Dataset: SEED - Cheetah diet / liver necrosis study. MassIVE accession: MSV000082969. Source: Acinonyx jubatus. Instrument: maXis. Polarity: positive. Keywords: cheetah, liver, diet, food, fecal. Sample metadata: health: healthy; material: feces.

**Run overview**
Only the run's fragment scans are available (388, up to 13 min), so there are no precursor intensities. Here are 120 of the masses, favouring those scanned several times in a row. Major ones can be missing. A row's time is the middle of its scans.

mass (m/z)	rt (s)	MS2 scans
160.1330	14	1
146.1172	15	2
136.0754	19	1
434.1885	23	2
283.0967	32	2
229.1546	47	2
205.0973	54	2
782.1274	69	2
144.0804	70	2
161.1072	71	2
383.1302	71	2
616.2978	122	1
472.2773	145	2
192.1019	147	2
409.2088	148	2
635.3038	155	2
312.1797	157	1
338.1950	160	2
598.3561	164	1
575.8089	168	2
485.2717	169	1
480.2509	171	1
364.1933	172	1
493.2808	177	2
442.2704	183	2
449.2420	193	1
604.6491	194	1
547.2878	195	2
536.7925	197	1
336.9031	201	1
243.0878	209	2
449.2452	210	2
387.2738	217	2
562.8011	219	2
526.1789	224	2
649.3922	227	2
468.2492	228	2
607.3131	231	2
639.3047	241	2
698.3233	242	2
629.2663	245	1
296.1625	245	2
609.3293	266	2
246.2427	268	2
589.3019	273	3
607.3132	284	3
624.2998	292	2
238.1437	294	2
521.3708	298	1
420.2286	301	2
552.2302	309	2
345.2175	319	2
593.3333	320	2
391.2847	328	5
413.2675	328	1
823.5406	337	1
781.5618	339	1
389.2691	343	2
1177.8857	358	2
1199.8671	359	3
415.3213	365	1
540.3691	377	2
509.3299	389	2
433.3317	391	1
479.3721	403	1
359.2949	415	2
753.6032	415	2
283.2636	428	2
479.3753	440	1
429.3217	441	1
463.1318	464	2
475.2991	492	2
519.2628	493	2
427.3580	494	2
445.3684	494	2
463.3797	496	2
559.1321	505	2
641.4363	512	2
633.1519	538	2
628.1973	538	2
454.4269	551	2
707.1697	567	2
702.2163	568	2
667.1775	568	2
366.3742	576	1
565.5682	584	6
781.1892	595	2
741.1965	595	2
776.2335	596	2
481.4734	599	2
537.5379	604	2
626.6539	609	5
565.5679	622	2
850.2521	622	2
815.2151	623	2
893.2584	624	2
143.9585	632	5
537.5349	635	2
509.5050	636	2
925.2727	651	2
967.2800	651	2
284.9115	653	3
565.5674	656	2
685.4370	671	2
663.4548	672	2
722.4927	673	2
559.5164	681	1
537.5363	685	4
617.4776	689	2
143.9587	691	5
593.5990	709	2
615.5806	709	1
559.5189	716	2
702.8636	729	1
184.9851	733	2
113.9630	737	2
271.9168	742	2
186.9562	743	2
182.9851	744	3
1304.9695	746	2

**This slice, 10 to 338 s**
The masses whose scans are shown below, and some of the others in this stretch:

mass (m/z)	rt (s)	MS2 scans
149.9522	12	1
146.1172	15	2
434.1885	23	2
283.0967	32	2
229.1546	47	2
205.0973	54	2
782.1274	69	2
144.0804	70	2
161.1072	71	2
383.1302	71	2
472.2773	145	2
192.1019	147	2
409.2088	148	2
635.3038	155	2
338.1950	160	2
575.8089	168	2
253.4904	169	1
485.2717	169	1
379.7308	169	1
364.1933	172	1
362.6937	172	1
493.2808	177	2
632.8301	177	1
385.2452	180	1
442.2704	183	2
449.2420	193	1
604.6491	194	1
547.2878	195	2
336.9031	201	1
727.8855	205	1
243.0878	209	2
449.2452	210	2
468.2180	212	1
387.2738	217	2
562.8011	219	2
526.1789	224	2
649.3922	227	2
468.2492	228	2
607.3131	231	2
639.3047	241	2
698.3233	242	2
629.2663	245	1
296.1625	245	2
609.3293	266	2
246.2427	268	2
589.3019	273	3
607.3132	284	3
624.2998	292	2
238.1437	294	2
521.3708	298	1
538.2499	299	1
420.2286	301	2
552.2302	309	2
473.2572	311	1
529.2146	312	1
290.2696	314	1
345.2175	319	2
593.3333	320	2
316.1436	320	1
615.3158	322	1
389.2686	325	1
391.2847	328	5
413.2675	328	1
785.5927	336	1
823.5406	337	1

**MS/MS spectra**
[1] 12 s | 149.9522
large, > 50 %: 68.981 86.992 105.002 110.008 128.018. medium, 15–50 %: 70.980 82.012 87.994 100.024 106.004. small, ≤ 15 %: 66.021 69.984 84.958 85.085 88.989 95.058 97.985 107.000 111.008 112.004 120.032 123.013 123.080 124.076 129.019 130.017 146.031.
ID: Not annotated.

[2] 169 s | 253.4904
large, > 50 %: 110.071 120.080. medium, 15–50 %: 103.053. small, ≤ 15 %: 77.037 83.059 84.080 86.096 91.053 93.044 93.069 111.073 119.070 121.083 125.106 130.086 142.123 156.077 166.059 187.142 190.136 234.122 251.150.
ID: No annotation.

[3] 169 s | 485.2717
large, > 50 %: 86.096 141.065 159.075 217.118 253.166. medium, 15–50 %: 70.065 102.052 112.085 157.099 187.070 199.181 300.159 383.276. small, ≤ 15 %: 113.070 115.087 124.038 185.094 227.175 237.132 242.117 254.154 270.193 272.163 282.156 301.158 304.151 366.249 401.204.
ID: Likely formula C21H36N6O7 ([M+H]+, ion C21H37N6O7+). This scan alone may not settle the call. Confidence 0.74.
Peak assignments: 70.065 = C4H8N+; 86.096 = C5H12N+; 113.070 = C5H9N2O+; 115.087 = C5H11N2O+; 124.038 = C6H6NO2+; 141.065 = C6H9N2O2+; 159.075 = C6H11N2O3+; 185.094 = C11H11N3+•; 187.070 = C7H11N2O4+; 199.181 = C11H23N2O+; 227.175 = C12H23N2O2+; 237.132 = C10H21O6+; 242.117 = C15H16NO2+; 253.166 = C12H21N4O2+; 254.154 = C17H20NO+; 270.193 = C12H24N5O2+; 282.156 = C12H20N5O3+; 300.159 = C18H22NO3+; 383.276 = C18H35N6O3+; 401.204 = C17H29N4O7+ (loss of C4H8N2)

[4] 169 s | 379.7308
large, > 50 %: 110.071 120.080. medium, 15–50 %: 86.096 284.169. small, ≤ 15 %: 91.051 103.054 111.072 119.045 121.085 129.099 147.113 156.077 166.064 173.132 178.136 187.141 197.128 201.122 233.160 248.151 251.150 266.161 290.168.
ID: Fragments with one fitting formula: 147.113 C6H15N2O2+, 120.080 C8H10N+, 110.071 C5H8N3+, 103.054 C8H7+, 86.096 C5H12N+. Often a marker: 120.080 (phenylalanine immonium), 110.071 (histidine immonium), 86.096 (leucine or isoleucine immonium); isomers are possible.

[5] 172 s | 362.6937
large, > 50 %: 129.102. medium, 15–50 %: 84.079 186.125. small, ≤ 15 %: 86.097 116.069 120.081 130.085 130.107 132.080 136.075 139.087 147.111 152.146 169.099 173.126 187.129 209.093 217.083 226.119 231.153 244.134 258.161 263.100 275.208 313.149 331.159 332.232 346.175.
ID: Fragments with one fitting formula: 136.075 C8H10NO+, 129.102 C6H13N2O+, 120.081 C8H10N+.

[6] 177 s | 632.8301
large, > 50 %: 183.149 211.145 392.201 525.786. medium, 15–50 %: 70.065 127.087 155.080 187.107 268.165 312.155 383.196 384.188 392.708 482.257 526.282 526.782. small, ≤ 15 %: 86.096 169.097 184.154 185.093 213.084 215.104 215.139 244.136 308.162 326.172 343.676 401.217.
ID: Fragments with one fitting formula: 86.096 C5H12N+, 70.065 C4H8N+. Often a marker: 70.065 (proline immonium); isomers are possible.

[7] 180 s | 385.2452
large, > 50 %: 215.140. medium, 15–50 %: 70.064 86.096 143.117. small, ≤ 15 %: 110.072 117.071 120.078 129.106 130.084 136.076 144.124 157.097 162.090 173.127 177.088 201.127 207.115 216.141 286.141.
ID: Ion formula C18H33N4O5+; adduct and structure open. This scan alone may not settle the call.

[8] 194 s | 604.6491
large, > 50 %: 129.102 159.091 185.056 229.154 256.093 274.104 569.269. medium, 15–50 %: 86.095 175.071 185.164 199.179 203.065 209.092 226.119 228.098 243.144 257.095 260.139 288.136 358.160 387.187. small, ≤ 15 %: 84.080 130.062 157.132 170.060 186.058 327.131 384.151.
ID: Fragments with one fitting formula: 159.091 C10H11N2+. Often a marker: 159.091 (tryptophan immonium); isomers are possible.

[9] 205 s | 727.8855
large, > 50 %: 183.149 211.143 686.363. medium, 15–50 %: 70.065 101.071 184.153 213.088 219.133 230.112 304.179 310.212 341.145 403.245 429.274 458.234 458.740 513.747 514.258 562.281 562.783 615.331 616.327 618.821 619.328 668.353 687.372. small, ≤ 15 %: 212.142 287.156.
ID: Fragments with one fitting formula: 101.071 C4H9N2O+, 70.065 C4H8N+. Often a marker: 70.065 (proline immonium); isomers are possible.

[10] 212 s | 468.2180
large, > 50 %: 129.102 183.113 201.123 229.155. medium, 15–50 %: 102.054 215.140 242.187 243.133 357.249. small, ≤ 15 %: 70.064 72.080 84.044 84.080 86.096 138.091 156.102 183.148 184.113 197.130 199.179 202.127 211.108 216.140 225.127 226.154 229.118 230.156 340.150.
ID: Fragments with one fitting formula: 138.091 C8H12NO+, 86.096 C5H12N+, 84.080 C5H10N+, 84.044 C4H6NO+, 70.064 C4H8N+.

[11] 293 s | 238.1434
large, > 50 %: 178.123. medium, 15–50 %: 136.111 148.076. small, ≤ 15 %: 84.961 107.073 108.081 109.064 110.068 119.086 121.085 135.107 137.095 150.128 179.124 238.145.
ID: Likely formula C13H19NO3 ([M+H]+, ion C13H20NO3+). Confidence 0.89.
Peak assignments: 109.064 = C7H9O+; 119.086 = C9H11+; 121.085 = C5H13O3+; 137.095 = C9H13O+; 148.076 = C9H10NO+ (loss of C4H10O2); 178.123 = C11H16NO+ (loss of C2H4O2); 238.145 = C13H20NO3+ (precursor)

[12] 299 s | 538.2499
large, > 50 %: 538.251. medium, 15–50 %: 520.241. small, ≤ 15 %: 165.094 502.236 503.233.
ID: Ion formula probably C30H34F2N3O4+. This scan alone may not settle the call. Confidence 0.64.
Peak assignments: 165.094 = C10H12FN+•; 503.233 = C30H32FN2O4+ (loss of H2FN); 520.241 = C30H32F2N3O3+ (loss of H2O); 538.251 = C30H34F2N3O4+ (precursor)
Candidates for C30H33F2N3O4 [M+H]+, with the chance of each: CC(C)(O)c1ccc(CN2CCC(c3ccc4ncc(C5CCC(=O)NC5=O)cc4c3F)C(C)(O)C2)cc1F, p=0.17; Cc1cccc(C(F)F)c1Oc1ccc(C(C)(C)O)cc1-c1cn(C)c(=O)c2[nH]c(C(=O)NC(C)(C)C)cc12, p=0.04; something else, p=0.79

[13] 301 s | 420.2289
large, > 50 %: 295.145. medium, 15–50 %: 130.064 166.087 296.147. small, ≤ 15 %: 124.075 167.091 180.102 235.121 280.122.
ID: Ion formula probably C25H30N3O3+. Confidence 0.61.
Peak assignments: 130.064 = C9H8N+; 166.087 = C9H12NO2+; 180.102 = C10H14NO2+; 295.145 = C18H19N2O2+

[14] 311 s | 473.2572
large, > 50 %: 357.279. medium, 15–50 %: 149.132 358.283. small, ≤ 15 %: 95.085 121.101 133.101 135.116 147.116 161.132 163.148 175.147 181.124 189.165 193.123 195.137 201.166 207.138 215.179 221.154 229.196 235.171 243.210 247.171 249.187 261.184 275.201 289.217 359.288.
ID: Ion formula C24H41O7S+; adduct and structure open.

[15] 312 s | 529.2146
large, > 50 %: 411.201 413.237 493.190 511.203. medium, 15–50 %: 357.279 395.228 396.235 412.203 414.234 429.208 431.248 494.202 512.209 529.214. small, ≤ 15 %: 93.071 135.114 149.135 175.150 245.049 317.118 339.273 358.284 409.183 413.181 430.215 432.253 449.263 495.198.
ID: Losses from the precursor: H2O to 511.203, 2 H2O to 493.190. Tentative formulas, best first: C23H37N4O6S2+ 0.09.

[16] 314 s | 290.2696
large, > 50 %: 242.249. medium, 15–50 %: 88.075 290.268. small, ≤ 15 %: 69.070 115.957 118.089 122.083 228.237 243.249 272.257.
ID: Ion formula probably C16H36NO3+. Another ion of the same compound would help confirm this.

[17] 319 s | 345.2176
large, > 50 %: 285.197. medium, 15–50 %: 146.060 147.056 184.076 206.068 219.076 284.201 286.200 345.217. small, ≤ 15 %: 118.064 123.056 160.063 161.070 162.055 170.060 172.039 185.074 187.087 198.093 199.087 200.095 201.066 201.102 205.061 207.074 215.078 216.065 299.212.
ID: Likely formula C20H28N2O3 ([M+H]+, ion C20H29N2O3+). Confidence 0.85.
Peak assignments: 123.056 = C6H7N2O+; 146.060 = C9H8NO+; 147.056 = C8H7N2O+; 161.070 = C9H9N2O+; 162.055 = C9H8NO2+; 170.060 = C11H8NO+; 172.039 = C10H6NO2+; 184.076 = C12H10NO+; 187.087 = C11H11N2O+; 199.087 = C12H11N2O+; 201.066 = C11H9N2O2+; 205.061 = C10H9N2O3+; 206.068 = C10H10N2O3+•; 216.065 = C12H10NO3+; 219.076 = C11H11N2O3+; 284.201 = C19H26NO+ (loss of CH3NO2); 345.217 = C20H29N2O3+ (precursor)

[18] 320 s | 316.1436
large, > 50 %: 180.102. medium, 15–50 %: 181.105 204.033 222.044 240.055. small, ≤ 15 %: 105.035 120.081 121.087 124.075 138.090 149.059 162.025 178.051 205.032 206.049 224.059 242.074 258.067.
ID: Likely calcium adduct ion: CaC13H26NO5+. Confidence 0.51.

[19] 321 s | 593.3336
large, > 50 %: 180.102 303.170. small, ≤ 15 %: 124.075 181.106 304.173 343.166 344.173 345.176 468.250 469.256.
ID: [M+H]+ of C33H44N4O6; best candidate, uncertain: Urobilinogen, CCC1=C(C)C(Cc2[nH]c(Cc3[nH]c(CC4NC(=O)C(C)=C4CC)c(C)c3CCC(=O)O)c(CCC(=O)O)c2C)NC1=O. Confidence 0.65. Likely class: Tetrapyrroles and derivatives.
Peak assignments: 124.075 = C7H10NO+; 180.102 = C10H14NO2+; 303.170 = C17H23N2O3+; 343.166 = C19H23N2O4+
Candidates for C33H44N4O6 [M+H]+, with the chance of each: Urobilinogen, CCC1=C(C)C(Cc2[nH]c(Cc3[nH]c(CC4NC(=O)C(C)=C4CC)c(C)c3CCC(=O)O)c(CCC(=O)O)c2C)NC1=O, p=0.65; CCC1=C(C)C(Cc2[nH]c(Cc3[nH]c(CC4NC(=O)C(CC)=C4C)c(C)c3CCC(=O)O)c(CCC(=O)O)c2C)NC1=O, p=0.06; something else, p=0.29

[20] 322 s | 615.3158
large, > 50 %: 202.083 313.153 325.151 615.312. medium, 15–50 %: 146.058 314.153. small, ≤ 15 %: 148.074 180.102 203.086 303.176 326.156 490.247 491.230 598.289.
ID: Comes out with scan 19, and together they fit one molecule, C33H44N4O6, as [M+H]+ there and [M+Na]+ here. [M+Na]+ of C33H44N4O6; best candidate, uncertain: Urobilinogen, CCC1=C(C)C(Cc2[nH]c(Cc3[nH]c(CC4NC(=O)C(C)=C4CC)c(C)c3CCC(=O)O)c(CCC(=O)O)c2C)NC1=O. Confidence 0.55. Likely class: Tetrapyrroles and derivatives.
Peak assignments: 146.058 = C7H9NNaO+; 180.102 = C10H14NO2+; 202.083 = C10H13NNaO2+; 303.176 = C13H28NaO6+; 598.289 = C33H41N3NaO6+ (loss of NH3); 615.312 = C33H44N4NaO6+ (precursor)
Candidates for C33H44N4O6 [M+Na]+, with the chance of each: Urobilinogen, CCC1=C(C)C(Cc2[nH]c(Cc3[nH]c(CC4NC(=O)C(C)=C4CC)c(C)c3CCC(=O)O)c(CCC(=O)O)c2C)NC1=O, p=0.55; CCC1=C(C)C(Cc2[nH]c(Cc3[nH]c(CC4NC(=O)C(CC)=C4C)c(C)c3CCC(=O)O)c(CCC(=O)O)c2C)NC1=O, p=0.16; something else, p=0.29

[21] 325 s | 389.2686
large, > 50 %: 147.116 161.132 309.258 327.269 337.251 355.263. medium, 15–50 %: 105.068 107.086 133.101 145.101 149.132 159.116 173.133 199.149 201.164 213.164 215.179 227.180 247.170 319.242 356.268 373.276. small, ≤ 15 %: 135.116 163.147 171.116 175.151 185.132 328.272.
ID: Ion formula C24H37O4+; adduct and structure open. Confidence 0.96. Likely class: Steroids and steroid derivatives.
Peak assignments: 107.086 = C8H11+; 133.101 = C10H13+; 135.116 = C10H15+; 145.101 = C11H13+; 147.116 = C11H15+; 149.132 = C11H17+; 159.116 = C12H15+; 161.132 = C12H17+; 163.147 = C12H19+; 171.116 = C13H15+; 173.133 = C13H17+; 185.132 = C14H17+; 199.149 = C15H19+; 201.164 = C15H21+; 213.164 = C16H21+; 215.179 = C16H23+; 247.170 = C16H23O2+; 309.258 = C23H33+ (loss of CH4O4)
Candidates, with the chance of each: 3,12-Diketocholanic acid, CC(CCC(=O)O)C1CCC2C3CCC4CC(=O)CCC4(C)C3CC(=O)C12C as [M+H]+, p=0.06; 3-alpha-7-beta-12-keto, CC(CCC(=O)O)C1CCC2C3C(O)CC4CC(O)CCC4(C)C3CC(=O)C12C as [M+H-H2O]+, p=0.05; something else, p=0.89

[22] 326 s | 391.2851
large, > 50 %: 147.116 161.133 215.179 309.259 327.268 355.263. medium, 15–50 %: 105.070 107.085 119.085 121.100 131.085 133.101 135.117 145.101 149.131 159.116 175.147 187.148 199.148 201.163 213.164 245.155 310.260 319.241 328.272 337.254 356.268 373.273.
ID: Level 2: 12-Ketolithocholic acid | C24H38O4 | [M+H]+ | CC(CCC(=O)O)C1CCC2C3CCC4CC(O)CCC4(C)C3CC(=O)C12C. Belongs to Lipids and lipid-like molecules > Steroids and steroid derivatives.
Peak assignments: 105.070 = C8H9+; 107.085 = C8H11+; 119.085 = C9H11+; 121.100 = C9H13+; 131.085 = C10H11+; 133.101 = C10H13+; 135.117 = C10H15+; 145.101 = C11H13+; 147.116 = C11H15+; 149.131 = C11H17+; 159.116 = C12H15+; 161.133 = C12H17+; 175.147 = C13H19+; 187.148 = C14H19+; 199.148 = C15H19+; 201.163 = C15H21+; 213.164 = C16H21+; 215.179 = C16H23+; 319.241 = C24H31+; 327.268 = C23H35O+ (loss of CH2O2 + H2O); 355.263 = C24H35O2+ (loss of 2 H2O); 373.273 = C24H37O3+ (loss of H2O)

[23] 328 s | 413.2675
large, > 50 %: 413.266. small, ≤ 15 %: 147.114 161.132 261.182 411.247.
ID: Appears at about the same time as scan 22, and together they fit one molecule, C24H38O4, as [M+H]+ there and [M+Na]+ here. That would make the ion C24H38NaO4+.
Peak assignments: 161.132 = C12H17+; 261.182 = C15H26NaO2+; 413.266 = C24H38NaO4+ (precursor)
Candidates for C24H38O4 [M+Na]+, with the chance of each: Apocholic acid, CC(CCC(=O)O)C1CCC2=C3CCC4CC(O)CCC4(C)C3CC(O)C21C, p=0.39; CCC=CC=CC=CCCCCCCCCC1(C)CC2(C)OC(=O)CC2OO1, p=0.10; something else, p=0.51

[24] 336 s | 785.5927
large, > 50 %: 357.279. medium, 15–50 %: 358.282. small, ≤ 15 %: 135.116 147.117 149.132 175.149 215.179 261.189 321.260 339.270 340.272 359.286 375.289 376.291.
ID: Ion formula C48H81O8+; adduct and structure open. This scan alone may not settle the call. Confidence 0.97.
Peak assignments: 357.279 = C24H37O2+; 375.289 = C24H39O3+

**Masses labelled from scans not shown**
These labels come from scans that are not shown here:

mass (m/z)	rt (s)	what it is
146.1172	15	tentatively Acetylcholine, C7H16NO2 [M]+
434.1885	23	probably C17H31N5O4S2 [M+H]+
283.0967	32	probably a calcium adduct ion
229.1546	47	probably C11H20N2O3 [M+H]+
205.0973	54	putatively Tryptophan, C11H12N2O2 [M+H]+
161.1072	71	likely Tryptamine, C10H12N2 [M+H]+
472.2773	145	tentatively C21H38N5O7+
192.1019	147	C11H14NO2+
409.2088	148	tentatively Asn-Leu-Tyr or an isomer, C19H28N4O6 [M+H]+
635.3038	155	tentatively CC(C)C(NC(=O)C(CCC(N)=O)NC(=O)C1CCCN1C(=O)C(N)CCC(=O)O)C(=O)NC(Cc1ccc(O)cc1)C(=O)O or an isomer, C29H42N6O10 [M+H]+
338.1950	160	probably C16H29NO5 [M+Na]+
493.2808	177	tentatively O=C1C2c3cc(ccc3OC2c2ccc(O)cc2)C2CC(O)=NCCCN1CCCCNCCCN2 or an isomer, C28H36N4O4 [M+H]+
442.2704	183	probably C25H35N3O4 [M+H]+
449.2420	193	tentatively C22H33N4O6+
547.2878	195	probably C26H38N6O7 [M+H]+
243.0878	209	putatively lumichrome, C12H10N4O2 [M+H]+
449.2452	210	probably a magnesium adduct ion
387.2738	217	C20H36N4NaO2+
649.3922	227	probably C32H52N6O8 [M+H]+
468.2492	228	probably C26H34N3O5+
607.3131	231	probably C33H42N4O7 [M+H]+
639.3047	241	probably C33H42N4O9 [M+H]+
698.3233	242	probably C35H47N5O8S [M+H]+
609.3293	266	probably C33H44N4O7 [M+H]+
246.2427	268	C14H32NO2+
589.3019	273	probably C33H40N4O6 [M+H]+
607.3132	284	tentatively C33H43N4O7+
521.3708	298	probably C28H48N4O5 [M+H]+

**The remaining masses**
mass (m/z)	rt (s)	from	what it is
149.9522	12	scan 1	unassigned
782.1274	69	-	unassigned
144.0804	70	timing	probably [M+H-NH3]+ of the molecule that gives 161.1072 (likely Tryptamine)
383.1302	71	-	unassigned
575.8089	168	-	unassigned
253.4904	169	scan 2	unassigned
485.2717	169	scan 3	probably C21H36N6O7 [M+H]+
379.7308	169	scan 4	unassigned
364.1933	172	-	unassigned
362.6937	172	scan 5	unassigned
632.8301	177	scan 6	unassigned
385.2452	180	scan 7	probably C18H33N4O5+
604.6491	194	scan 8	unassigned
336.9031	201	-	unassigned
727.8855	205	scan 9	unassigned
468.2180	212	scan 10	unassigned
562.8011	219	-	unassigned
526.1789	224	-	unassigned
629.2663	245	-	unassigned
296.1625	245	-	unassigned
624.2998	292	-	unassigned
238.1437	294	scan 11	probably C13H19NO3 [M+H]+
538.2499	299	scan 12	tentatively C30H34F2N3O4+
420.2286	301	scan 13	tentatively C25H30N3O3+
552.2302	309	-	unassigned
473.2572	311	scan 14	probably C24H41O7S+
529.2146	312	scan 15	unassigned
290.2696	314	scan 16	tentatively C16H36NO3+
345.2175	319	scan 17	probably C20H28N2O3 [M+H]+
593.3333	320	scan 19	tentatively Urobilinogen, C33H44N4O6 [M+H]+
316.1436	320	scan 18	probably a calcium adduct ion
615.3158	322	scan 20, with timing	probably [M+Na]+ of the molecule that gives 593.3333 (tentatively Urobilinogen)
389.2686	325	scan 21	C24H37O4+
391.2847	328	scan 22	putatively 12-Ketolithocholic acid, C24H38O4 [M+H]+
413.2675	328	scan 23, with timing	probably [M+Na]+ of the molecule that gives 391.2847 (putatively 12-Ketolithocholic acid)
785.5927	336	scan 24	probably C48H81O8+
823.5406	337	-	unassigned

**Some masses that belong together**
- At 71 s, 2 masses probably come from one molecule, likely Tryptamine (C10H12N2): 161.1072 [M+H]+ and 144.0804 [M+H-NH3]+.
- At 320 s, 2 masses probably come from one molecule, tentatively Urobilinogen (C33H44N4O6): 593.3333 [M+H]+ and 615.3158 [M+Na]+.
- At 328 s, 2 masses probably come from one molecule, putatively 12-Ketolithocholic acid (C24H38O4): 391.2847 [M+H]+ and 413.2675 [M+Na]+.